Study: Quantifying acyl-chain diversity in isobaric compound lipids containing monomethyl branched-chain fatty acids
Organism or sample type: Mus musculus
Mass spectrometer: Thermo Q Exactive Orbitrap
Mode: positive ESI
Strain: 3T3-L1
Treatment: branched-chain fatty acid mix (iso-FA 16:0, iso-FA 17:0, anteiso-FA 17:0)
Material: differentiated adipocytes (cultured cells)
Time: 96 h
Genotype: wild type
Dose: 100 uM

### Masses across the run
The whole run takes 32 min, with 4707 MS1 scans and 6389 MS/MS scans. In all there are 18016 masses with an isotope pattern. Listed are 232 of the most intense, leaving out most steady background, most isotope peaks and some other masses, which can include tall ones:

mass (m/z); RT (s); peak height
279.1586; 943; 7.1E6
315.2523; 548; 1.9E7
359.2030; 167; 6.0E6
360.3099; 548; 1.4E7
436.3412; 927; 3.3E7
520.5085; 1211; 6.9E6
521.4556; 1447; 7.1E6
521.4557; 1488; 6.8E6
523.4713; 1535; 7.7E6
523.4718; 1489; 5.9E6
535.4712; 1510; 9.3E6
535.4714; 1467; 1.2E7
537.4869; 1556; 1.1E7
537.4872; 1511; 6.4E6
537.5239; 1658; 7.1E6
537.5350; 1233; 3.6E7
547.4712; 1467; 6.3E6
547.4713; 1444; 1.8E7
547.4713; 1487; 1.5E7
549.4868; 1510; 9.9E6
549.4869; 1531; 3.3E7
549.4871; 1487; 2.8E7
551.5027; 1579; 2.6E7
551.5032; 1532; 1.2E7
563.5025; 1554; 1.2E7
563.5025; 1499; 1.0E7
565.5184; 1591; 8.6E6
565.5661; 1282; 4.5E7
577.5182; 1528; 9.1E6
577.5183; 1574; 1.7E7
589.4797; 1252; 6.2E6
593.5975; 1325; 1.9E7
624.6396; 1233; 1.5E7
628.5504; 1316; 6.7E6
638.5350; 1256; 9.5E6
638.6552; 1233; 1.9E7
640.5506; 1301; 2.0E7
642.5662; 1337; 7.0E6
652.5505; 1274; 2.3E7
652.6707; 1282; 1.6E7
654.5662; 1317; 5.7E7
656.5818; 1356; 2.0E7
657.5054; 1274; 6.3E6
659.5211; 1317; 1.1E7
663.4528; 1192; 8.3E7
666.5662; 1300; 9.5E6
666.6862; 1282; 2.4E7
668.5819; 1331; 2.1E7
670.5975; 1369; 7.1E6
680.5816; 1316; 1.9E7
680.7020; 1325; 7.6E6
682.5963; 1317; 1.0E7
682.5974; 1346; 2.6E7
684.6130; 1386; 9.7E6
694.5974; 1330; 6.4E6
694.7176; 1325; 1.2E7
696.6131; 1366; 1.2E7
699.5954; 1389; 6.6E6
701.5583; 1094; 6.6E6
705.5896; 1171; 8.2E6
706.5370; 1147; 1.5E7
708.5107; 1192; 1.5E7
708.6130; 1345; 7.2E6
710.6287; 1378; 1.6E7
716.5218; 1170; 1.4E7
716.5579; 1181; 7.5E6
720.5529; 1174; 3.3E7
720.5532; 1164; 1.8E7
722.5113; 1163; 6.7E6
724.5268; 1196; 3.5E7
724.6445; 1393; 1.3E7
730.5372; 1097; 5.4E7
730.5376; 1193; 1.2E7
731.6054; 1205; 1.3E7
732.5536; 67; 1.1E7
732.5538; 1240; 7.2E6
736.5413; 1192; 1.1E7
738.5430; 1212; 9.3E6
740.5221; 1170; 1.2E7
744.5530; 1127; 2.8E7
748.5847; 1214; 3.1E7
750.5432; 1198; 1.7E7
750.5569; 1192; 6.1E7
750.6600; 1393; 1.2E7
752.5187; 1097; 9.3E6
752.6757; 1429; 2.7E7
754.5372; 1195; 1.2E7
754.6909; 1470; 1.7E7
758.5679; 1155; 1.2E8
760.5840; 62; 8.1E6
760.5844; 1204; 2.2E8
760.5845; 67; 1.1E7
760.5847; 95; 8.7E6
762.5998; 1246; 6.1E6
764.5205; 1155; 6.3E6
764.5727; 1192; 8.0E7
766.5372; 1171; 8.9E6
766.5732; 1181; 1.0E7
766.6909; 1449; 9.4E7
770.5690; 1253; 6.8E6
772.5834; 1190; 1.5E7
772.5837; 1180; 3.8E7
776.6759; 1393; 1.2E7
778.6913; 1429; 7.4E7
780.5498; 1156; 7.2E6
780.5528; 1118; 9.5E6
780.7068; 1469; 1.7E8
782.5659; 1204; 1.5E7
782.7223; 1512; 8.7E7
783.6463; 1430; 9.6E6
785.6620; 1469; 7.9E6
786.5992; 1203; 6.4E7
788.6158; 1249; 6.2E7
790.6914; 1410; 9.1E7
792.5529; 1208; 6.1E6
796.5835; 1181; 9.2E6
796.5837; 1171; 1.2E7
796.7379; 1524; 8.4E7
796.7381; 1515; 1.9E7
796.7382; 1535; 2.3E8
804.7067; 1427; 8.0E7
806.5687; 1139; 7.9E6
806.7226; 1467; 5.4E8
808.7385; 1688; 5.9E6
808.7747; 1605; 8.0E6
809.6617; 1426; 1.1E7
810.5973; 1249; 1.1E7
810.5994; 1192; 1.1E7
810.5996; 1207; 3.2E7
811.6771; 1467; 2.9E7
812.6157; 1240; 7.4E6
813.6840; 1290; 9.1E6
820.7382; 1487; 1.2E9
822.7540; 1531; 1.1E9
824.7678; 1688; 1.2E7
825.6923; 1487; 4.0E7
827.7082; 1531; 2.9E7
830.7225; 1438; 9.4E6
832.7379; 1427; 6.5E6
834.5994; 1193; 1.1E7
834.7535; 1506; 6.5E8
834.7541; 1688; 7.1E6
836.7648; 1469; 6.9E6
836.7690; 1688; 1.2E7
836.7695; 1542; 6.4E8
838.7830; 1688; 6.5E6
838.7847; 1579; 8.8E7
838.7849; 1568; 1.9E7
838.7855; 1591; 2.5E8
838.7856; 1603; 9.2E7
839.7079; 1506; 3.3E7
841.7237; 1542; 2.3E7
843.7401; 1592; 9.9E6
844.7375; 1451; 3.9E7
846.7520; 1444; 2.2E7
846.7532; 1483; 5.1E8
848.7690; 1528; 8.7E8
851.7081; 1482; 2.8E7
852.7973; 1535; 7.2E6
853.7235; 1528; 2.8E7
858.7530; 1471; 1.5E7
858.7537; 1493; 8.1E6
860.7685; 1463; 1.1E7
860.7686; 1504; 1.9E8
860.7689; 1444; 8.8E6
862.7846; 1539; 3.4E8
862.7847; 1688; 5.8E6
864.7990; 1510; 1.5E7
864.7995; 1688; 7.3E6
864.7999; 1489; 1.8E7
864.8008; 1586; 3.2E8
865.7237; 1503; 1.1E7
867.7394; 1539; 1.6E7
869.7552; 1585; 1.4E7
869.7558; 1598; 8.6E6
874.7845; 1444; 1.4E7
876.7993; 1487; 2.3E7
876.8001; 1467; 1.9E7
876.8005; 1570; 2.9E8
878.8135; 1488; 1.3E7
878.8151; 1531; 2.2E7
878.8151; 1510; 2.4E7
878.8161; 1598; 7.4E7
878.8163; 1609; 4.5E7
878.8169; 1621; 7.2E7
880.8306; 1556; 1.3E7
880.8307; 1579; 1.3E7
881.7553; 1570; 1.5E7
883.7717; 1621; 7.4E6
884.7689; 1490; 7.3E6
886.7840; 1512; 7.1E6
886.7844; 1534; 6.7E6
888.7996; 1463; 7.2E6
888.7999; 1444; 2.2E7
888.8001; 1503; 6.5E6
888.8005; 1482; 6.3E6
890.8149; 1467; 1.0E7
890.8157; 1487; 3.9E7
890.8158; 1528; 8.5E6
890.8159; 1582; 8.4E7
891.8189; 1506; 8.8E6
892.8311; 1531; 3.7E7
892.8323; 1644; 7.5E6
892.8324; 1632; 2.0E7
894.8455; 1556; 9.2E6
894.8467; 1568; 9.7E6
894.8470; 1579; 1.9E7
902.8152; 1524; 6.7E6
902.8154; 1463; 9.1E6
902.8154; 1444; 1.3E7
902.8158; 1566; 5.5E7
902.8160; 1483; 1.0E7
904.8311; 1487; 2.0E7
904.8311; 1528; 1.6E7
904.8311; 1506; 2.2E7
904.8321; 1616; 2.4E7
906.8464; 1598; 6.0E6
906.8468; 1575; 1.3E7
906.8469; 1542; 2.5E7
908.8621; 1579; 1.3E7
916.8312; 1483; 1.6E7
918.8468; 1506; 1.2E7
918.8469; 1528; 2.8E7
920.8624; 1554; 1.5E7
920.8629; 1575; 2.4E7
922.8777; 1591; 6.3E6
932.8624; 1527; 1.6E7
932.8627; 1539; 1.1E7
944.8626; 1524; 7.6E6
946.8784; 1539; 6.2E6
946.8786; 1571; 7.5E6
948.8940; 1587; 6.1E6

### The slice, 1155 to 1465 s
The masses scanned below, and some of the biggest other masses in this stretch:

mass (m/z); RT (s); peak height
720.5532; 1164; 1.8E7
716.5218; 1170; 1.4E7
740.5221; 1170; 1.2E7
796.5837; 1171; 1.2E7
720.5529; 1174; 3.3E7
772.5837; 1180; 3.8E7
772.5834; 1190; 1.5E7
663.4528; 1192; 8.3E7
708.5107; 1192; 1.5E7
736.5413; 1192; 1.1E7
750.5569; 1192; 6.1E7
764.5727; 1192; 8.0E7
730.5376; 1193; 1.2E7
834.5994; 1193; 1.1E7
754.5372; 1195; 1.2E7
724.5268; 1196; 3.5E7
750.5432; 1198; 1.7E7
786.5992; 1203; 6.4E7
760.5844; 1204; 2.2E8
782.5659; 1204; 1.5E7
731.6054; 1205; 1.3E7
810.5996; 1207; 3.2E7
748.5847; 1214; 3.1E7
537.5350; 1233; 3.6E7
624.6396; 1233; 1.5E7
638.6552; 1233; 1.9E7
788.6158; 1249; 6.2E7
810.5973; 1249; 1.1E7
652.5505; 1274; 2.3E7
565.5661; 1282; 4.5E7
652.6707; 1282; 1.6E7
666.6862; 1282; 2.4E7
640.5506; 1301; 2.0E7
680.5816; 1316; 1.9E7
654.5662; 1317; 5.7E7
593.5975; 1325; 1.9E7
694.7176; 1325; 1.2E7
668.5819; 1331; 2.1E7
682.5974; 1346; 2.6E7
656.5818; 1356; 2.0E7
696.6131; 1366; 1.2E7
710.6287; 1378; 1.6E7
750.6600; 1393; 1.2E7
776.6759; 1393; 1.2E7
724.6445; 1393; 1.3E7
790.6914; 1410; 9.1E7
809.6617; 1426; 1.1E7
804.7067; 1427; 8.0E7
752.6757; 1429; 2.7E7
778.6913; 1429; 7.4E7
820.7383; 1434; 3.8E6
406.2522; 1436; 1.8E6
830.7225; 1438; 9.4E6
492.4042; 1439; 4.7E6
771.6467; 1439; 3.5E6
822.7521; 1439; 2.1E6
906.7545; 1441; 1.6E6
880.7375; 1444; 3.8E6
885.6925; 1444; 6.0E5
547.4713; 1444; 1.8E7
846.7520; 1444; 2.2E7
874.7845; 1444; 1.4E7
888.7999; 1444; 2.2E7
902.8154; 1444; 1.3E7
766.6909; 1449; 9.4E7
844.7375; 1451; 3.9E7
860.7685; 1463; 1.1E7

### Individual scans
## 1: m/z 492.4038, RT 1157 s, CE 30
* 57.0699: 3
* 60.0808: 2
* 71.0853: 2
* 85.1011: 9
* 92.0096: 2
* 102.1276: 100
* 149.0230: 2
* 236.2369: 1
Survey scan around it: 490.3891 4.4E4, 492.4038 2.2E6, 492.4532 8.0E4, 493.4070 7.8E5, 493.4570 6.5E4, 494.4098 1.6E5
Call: Ion formula probably C30H54NO4+.
Fragment ions: m/z 85.1011 C6H13+

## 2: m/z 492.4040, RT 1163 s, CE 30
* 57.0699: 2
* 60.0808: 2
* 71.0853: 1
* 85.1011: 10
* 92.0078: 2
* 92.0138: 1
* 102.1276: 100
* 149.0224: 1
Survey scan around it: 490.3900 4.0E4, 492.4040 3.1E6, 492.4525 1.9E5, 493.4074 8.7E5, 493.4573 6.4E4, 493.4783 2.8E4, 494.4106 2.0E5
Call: Ion formula probably C30H54NO4+.
Fragment ions: m/z 85.1011 C6H13+

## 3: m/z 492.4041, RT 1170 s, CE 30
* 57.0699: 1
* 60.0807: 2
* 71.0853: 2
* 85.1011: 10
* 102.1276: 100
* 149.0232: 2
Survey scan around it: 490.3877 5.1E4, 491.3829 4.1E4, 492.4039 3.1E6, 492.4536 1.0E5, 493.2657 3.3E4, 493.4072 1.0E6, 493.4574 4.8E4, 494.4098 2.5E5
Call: Ion formula probably C30H54NO4+.
Fragment ions: m/z 85.1011 C6H13+

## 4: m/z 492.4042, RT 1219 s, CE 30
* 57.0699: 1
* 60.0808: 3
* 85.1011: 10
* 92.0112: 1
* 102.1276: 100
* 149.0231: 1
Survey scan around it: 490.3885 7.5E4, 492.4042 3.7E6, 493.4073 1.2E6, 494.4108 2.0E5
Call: Ion formula probably C30H54NO4+.
Fragment ions: m/z 85.1011 C6H13+

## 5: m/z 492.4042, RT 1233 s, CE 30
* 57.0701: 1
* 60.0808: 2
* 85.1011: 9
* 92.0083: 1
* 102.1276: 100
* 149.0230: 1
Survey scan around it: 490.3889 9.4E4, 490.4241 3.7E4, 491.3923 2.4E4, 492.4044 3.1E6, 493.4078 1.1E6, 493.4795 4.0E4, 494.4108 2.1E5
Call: Ion formula probably C30H54NO4+.
Fragment ions: m/z 85.1011 C6H13+

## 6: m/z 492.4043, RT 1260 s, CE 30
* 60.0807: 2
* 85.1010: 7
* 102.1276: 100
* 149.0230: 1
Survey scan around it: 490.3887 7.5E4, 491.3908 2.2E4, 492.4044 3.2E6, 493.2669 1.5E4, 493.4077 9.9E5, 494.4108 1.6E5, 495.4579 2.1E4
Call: Ion formula probably C30H54NO4+.
Fragment ions: m/z 85.1010 C6H13+

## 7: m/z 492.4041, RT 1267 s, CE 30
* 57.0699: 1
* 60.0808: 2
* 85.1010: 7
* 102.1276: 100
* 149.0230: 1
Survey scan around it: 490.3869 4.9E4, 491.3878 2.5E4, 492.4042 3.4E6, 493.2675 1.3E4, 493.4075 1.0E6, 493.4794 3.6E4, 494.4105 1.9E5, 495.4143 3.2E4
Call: Ion formula probably C30H54NO4+.
Fragment ions: m/z 85.1010 C6H13+

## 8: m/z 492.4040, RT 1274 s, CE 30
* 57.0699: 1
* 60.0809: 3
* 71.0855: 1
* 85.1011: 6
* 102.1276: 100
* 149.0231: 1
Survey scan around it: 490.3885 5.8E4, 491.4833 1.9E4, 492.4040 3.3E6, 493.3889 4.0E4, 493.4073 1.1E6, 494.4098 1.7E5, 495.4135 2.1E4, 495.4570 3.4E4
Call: Ion formula probably C30H54NO4+.
Fragment ions: m/z 85.1011 C6H13+

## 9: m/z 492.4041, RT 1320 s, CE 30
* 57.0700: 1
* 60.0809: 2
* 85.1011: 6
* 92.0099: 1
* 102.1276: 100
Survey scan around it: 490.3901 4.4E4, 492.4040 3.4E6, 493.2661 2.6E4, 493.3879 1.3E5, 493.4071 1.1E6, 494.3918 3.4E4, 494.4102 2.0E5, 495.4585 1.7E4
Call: Ion formula probably C30H54NO4+.
Fragment ions: m/z 85.1011 C6H13+

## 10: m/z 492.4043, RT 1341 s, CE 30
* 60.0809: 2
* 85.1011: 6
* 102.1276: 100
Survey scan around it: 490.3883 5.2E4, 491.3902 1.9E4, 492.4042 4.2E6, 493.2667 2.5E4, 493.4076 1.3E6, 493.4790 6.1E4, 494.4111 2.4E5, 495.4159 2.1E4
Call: Ion formula probably C30H54NO4+.
Fragment ions: m/z 85.1011 C6H13+

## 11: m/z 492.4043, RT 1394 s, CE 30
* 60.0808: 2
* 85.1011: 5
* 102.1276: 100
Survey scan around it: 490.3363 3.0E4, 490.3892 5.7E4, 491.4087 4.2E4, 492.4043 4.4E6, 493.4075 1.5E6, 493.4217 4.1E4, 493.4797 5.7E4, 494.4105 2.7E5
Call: Ion formula probably C30H54NO4+.
Fragment ions: m/z 85.1011 C6H13+

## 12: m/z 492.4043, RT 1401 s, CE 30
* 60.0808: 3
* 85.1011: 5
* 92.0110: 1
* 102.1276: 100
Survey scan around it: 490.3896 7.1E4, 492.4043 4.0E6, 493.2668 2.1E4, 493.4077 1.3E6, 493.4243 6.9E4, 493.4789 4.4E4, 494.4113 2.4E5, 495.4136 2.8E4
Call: Ion formula probably C30H54NO4+.
Fragment ions: m/z 85.1011 C6H13+

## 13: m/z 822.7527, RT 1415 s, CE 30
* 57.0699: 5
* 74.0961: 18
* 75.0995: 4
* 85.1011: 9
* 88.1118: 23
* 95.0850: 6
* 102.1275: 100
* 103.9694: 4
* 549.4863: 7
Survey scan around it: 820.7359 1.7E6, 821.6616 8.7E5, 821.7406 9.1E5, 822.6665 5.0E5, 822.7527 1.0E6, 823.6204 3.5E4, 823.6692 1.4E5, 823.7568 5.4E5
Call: Ion formula probably C51H100NO6+.
Fragment ions: m/z 549.4863 C35H65O4+ | m/z 95.0850 C7H11+ | m/z 85.1011 C6H13+ | m/z 57.0699 C4H9+

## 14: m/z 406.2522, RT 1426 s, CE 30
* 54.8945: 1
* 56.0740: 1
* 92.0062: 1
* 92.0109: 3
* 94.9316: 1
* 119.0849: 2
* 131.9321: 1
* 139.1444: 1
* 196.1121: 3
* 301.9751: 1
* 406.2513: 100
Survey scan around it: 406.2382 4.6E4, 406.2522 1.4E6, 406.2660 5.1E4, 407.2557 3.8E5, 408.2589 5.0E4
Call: The ion is C30H32N+. A better scan would help confirm this.

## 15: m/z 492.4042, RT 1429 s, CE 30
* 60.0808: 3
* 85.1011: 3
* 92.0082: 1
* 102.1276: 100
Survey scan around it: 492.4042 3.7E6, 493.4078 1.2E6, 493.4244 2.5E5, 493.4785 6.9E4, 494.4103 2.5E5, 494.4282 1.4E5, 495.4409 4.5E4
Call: Ion formula probably C30H54NO4+.

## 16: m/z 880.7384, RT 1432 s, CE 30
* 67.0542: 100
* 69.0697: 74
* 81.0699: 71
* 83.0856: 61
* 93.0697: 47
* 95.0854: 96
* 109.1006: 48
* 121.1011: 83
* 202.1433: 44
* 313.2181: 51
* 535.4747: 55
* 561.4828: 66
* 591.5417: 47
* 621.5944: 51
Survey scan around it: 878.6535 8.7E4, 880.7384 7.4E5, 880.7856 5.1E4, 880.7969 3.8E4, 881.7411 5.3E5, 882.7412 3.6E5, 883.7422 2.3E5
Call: Ion formula probably C56H98NO6+.
Fragment ions: m/z 621.5944 C44H77O+ | m/z 535.4747 C37H61NO+• | m/z 202.1433 C10H20NO3+ | m/z 121.1011 C9H13+ | m/z 109.1006 C8H13+ | m/z 95.0854 C7H11+ | m/z 93.0697 C7H9+ | m/z 83.0856 C6H11+ | m/z 81.0699 C6H9+ | m/z 69.0697 C5H9+ | m/z 67.0542 C5H7+

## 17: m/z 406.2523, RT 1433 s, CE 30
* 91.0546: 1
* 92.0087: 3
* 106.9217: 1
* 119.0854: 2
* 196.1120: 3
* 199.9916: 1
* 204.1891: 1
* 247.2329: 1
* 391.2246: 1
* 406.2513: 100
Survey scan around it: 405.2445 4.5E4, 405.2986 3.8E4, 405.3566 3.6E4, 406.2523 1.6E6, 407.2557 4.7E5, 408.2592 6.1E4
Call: The ion is C30H32N+. A better scan would help confirm this.

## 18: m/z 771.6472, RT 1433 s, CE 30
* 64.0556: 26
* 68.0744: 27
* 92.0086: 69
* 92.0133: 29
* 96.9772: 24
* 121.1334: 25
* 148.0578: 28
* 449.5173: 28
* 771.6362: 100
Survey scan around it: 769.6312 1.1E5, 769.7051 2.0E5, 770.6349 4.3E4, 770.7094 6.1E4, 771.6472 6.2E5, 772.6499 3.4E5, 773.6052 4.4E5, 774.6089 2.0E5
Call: Ion formula probably C47H88NaO6+. This ion alone may not settle the call.

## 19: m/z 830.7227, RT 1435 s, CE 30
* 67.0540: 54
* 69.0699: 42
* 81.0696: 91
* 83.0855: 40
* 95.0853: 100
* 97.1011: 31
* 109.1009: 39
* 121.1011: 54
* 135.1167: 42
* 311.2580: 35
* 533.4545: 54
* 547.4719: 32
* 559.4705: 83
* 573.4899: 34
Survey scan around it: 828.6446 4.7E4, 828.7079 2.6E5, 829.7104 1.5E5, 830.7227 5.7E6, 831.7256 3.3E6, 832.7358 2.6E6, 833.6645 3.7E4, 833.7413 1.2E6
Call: [M+NH4]+ of TG 49:4, C52H92O6 (rule-based lipid annotation).
Fragment ions: m/z 559.4705 C36H63O4+ | m/z 547.4719 C35H63O4+ | m/z 533.4545 C34H61O4+ | m/z 311.2580 C19H35O3+ | m/z 135.1167 C10H15+ | m/z 121.1011 C9H13+ | m/z 109.1009 C8H13+ | m/z 97.1011 C7H13+ | m/z 95.0853 C7H11+ | m/z 83.0855 C6H11+ | m/z 81.0696 C6H9+ | m/z 69.0699 C5H9+ | m/z 67.0540 C5H7+

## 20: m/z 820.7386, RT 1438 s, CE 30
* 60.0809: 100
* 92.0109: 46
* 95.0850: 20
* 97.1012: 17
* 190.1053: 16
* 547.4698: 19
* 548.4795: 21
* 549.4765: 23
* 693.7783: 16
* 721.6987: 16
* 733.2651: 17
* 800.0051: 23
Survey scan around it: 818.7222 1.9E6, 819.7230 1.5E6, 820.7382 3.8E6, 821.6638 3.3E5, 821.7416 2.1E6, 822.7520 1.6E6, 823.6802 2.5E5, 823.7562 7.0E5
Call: Ion formula probably C51H98NO6+. Likely class: Glycerolipids.
Fragment ions: m/z 548.4795 C35H64O4+• | m/z 547.4698 C35H63O4+ | m/z 97.1012 C7H13+ | m/z 95.0850 C7H11+

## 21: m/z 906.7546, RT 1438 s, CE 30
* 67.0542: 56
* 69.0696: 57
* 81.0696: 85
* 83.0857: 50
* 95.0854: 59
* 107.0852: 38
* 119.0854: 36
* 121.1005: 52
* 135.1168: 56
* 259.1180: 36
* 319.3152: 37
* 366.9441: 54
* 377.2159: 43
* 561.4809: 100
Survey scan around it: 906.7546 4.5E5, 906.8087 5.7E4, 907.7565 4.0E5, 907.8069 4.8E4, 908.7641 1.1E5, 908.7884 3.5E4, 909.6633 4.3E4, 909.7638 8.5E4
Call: Ion formula probably C58H100NO6+.
Fragment ions: m/z 259.1180 C12H19O6+ | m/z 135.1168 C10H15+ | m/z 121.1005 C9H13+ | m/z 119.0854 C9H11+ | m/z 107.0852 C8H11+ | m/z 95.0854 C7H11+ | m/z 83.0857 C6H11+ | m/z 81.0696 C6H9+ | m/z 69.0696 C5H9+ | m/z 67.0542 C5H7+

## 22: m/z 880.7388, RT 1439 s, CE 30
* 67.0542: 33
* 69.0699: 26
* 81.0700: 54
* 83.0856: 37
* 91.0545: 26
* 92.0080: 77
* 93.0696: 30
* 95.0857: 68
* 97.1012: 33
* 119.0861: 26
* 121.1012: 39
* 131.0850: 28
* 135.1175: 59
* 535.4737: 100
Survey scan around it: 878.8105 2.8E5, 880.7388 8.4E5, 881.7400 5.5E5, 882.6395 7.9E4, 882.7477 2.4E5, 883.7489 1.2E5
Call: The ion is C56H98NO6+. Likely class: Glycerolipids.
Fragment ions: m/z 535.4737 C37H61NO+• | m/z 135.1175 C10H15+ | m/z 131.0850 C10H11+ | m/z 121.1012 C9H13+ | m/z 119.0861 C9H11+ | m/z 97.1012 C7H13+ | m/z 95.0857 C7H11+ | m/z 93.0696 C7H9+ | m/z 91.0545 C7H7+ | m/z 83.0856 C6H11+ | m/z 81.0700 C6H9+ | m/z 69.0699 C5H9+ | m/z 67.0542 C5H7+

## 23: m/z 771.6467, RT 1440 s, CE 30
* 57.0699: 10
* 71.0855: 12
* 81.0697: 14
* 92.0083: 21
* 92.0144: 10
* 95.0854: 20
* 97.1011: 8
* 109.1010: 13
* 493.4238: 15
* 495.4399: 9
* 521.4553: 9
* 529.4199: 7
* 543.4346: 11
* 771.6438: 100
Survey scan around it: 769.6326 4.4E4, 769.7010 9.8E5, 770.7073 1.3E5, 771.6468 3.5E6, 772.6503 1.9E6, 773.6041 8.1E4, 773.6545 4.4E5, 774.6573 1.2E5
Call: The ion is C47H88NaO6+. Likely class: Glycerolipids. This ion alone may not settle the call.
Fragment ions: m/z 771.6438 C47H88NaO6+ (precursor) | m/z 529.4199 C32H58NaO4+ | m/z 521.4553 C33H61O4+ | m/z 495.4399 C31H59O4+ | m/z 493.4238 C31H57O4+ | m/z 109.1010 C8H13+ | m/z 97.1011 C7H13+ | m/z 95.0854 C7H11+ | m/z 81.0697 C6H9+ | m/z 71.0855 C5H11+ | m/z 57.0699 C4H9+

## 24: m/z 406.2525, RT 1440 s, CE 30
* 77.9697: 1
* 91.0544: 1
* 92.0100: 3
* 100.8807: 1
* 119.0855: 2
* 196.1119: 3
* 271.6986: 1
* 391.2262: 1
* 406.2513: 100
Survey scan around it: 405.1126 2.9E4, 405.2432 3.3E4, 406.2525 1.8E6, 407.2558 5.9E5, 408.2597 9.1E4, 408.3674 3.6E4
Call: [M+H]+ of C30H31N; best candidate, uncertain: diAMS, CC(C)(c1ccccc1)c1ccc(Nc2ccc(C(C)(C)c3ccccc3)cc2)cc1.

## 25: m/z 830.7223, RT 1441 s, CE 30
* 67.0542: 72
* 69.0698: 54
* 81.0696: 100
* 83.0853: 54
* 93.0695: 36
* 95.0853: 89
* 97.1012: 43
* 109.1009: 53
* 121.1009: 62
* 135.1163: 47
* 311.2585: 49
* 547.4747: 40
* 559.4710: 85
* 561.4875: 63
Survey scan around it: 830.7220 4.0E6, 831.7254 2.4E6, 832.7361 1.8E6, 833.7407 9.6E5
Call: Level 3: TG 49:4 | C52H92O6 | [M+NH4]+.
Fragment ions: m/z 561.4875 C36H65O4+ | m/z 559.4710 C36H63O4+ | m/z 135.1163 C10H15+ | m/z 121.1009 C9H13+ | m/z 109.1009 C8H13+ | m/z 97.1012 C7H13+ | m/z 95.0853 C7H11+ | m/z 93.0695 C7H9+ | m/z 83.0853 C6H11+ | m/z 81.0696 C6H9+ | m/z 69.0698 C5H9+ | m/z 67.0542 C5H7+

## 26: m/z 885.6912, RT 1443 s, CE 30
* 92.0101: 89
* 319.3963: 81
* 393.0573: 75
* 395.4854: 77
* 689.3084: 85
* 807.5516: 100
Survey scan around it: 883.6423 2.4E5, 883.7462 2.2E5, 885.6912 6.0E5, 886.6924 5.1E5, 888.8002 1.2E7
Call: Ion formula probably C56H94NaO6+. This ion alone may not settle the call. Some main peaks are unassigned, so the spectrum may be mixed.

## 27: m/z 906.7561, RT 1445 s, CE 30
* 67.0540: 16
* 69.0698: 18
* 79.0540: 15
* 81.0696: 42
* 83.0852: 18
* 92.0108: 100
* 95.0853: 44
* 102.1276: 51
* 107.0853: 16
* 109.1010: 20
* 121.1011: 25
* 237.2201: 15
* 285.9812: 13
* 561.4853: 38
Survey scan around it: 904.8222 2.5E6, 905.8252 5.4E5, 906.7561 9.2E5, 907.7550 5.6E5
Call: Ion formula probably C58H100NO6+. A better scan would help confirm this.
Fragment ions: m/z 561.4853 C36H65O4+ | m/z 237.2201 C16H29O+ | m/z 121.1011 C9H13+ | m/z 109.1010 C8H13+ | m/z 107.0853 C8H11+ | m/z 102.1276 C6H16N+ | m/z 95.0853 C7H11+ | m/z 83.0852 C6H11+ | m/z 81.0696 C6H9+ | m/z 79.0540 C6H7+ | m/z 69.0698 C5H9+ | m/z 67.0540 C5H7+

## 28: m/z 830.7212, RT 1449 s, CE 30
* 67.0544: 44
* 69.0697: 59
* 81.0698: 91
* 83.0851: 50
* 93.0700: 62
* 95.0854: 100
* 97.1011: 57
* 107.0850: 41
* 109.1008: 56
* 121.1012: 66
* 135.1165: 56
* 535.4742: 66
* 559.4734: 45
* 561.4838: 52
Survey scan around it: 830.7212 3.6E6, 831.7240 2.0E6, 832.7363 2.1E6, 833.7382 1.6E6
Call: Level 3: TG 49:4 | C52H92O6 | [M+NH4]+.
Fragment ions: m/z 135.1165 C10H15+ | m/z 121.1012 C9H13+ | m/z 109.1008 C8H13+ | m/z 107.0850 C8H11+ | m/z 97.1011 C7H13+ | m/z 95.0854 C7H11+ | m/z 93.0700 C7H9+ | m/z 83.0851 C6H11+ | m/z 81.0698 C6H9+ | m/z 69.0697 C5H9+ | m/z 67.0544 C5H7+

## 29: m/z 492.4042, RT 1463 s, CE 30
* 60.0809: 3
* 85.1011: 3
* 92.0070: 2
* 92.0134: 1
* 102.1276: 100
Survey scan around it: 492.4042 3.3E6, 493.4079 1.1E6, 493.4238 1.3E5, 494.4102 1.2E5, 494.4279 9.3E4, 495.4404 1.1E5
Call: Ion formula probably C30H54NO4+.

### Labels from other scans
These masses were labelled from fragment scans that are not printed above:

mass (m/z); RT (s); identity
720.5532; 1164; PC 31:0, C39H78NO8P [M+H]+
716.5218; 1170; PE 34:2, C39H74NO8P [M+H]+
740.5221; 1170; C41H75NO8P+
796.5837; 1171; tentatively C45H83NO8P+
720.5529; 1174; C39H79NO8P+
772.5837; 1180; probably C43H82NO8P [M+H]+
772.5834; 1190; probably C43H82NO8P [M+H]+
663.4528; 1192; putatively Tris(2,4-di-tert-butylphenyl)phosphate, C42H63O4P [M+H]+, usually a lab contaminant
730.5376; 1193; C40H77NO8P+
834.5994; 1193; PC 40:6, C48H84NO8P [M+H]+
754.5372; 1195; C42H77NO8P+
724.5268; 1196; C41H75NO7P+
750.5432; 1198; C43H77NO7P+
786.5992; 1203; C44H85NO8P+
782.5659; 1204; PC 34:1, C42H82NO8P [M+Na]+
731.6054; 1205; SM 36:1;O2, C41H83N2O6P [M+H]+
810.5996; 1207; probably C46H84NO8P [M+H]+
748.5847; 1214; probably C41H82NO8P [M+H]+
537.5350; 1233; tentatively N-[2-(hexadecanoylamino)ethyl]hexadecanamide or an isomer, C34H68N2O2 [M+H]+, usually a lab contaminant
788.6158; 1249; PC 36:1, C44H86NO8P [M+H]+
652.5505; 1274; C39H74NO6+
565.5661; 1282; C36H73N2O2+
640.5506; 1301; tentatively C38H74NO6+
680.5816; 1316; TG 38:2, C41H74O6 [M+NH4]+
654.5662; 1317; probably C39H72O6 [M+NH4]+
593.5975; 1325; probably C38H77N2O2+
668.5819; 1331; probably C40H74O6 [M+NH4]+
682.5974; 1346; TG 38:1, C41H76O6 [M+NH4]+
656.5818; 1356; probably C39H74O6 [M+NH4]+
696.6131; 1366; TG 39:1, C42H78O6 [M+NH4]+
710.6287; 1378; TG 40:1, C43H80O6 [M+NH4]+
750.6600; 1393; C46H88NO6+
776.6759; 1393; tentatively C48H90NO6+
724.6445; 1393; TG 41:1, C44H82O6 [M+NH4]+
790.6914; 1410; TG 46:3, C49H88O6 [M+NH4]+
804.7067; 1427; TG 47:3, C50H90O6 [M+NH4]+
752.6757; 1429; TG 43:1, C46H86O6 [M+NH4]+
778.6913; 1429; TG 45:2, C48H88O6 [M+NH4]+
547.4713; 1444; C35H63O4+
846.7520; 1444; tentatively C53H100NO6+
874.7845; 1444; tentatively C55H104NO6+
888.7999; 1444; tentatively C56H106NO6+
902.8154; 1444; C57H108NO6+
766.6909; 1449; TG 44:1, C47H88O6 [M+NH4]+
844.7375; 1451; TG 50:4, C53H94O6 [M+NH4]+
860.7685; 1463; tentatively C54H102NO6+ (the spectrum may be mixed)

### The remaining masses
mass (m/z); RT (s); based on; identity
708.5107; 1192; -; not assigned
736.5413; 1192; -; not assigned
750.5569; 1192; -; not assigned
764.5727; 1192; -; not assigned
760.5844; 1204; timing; probably [M+H]+ of the molecule that gives 782.5659 (PC 34:1)
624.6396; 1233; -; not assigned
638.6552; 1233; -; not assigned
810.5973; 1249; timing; probably [M+Na]+ of the molecule that gives 788.6158 (PC 36:1)
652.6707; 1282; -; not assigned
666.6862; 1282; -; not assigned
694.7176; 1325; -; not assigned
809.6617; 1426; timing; probably [M+Na]+ of the molecule that gives 804.7067 (TG 47:3)
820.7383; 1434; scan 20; tentatively C51H98NO6+
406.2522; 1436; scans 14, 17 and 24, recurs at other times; tentatively diAMS, C30H31N [M+H]+, usually a lab contaminant (perhaps background, or a peak's tail)
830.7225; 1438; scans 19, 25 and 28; TG 49:4, C52H92O6 [M+NH4]+
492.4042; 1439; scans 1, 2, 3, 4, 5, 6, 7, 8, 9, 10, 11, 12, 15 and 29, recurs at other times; tentatively C30H54NO4+ (perhaps background, or a peak's tail)
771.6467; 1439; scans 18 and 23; tentatively C47H88NaO6+
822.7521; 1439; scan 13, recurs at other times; tentatively C51H100NO6+ (perhaps background, or a peak's tail)
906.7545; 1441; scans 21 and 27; tentatively C58H100NO6+
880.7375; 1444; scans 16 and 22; tentatively C56H98NO6+
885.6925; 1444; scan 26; tentatively C56H94NaO6+ (the spectrum may be mixed)

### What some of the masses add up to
- At 1204 s, 2 masses probably come from one molecule, PC 34:1 (C42H82NO8P): 782.5659 [M+Na]+ and 760.5844 [M+H]+.
- At 1249 s, 2 masses probably come from one molecule, PC 36:1 (C44H86NO8P): 788.6158 [M+H]+ and 810.5973 [M+Na]+.
- At 1427 s, 2 masses probably come from one molecule, TG 47:3 (C50H90O6): 804.7067 [M+NH4]+ and 809.6617 [M+Na]+.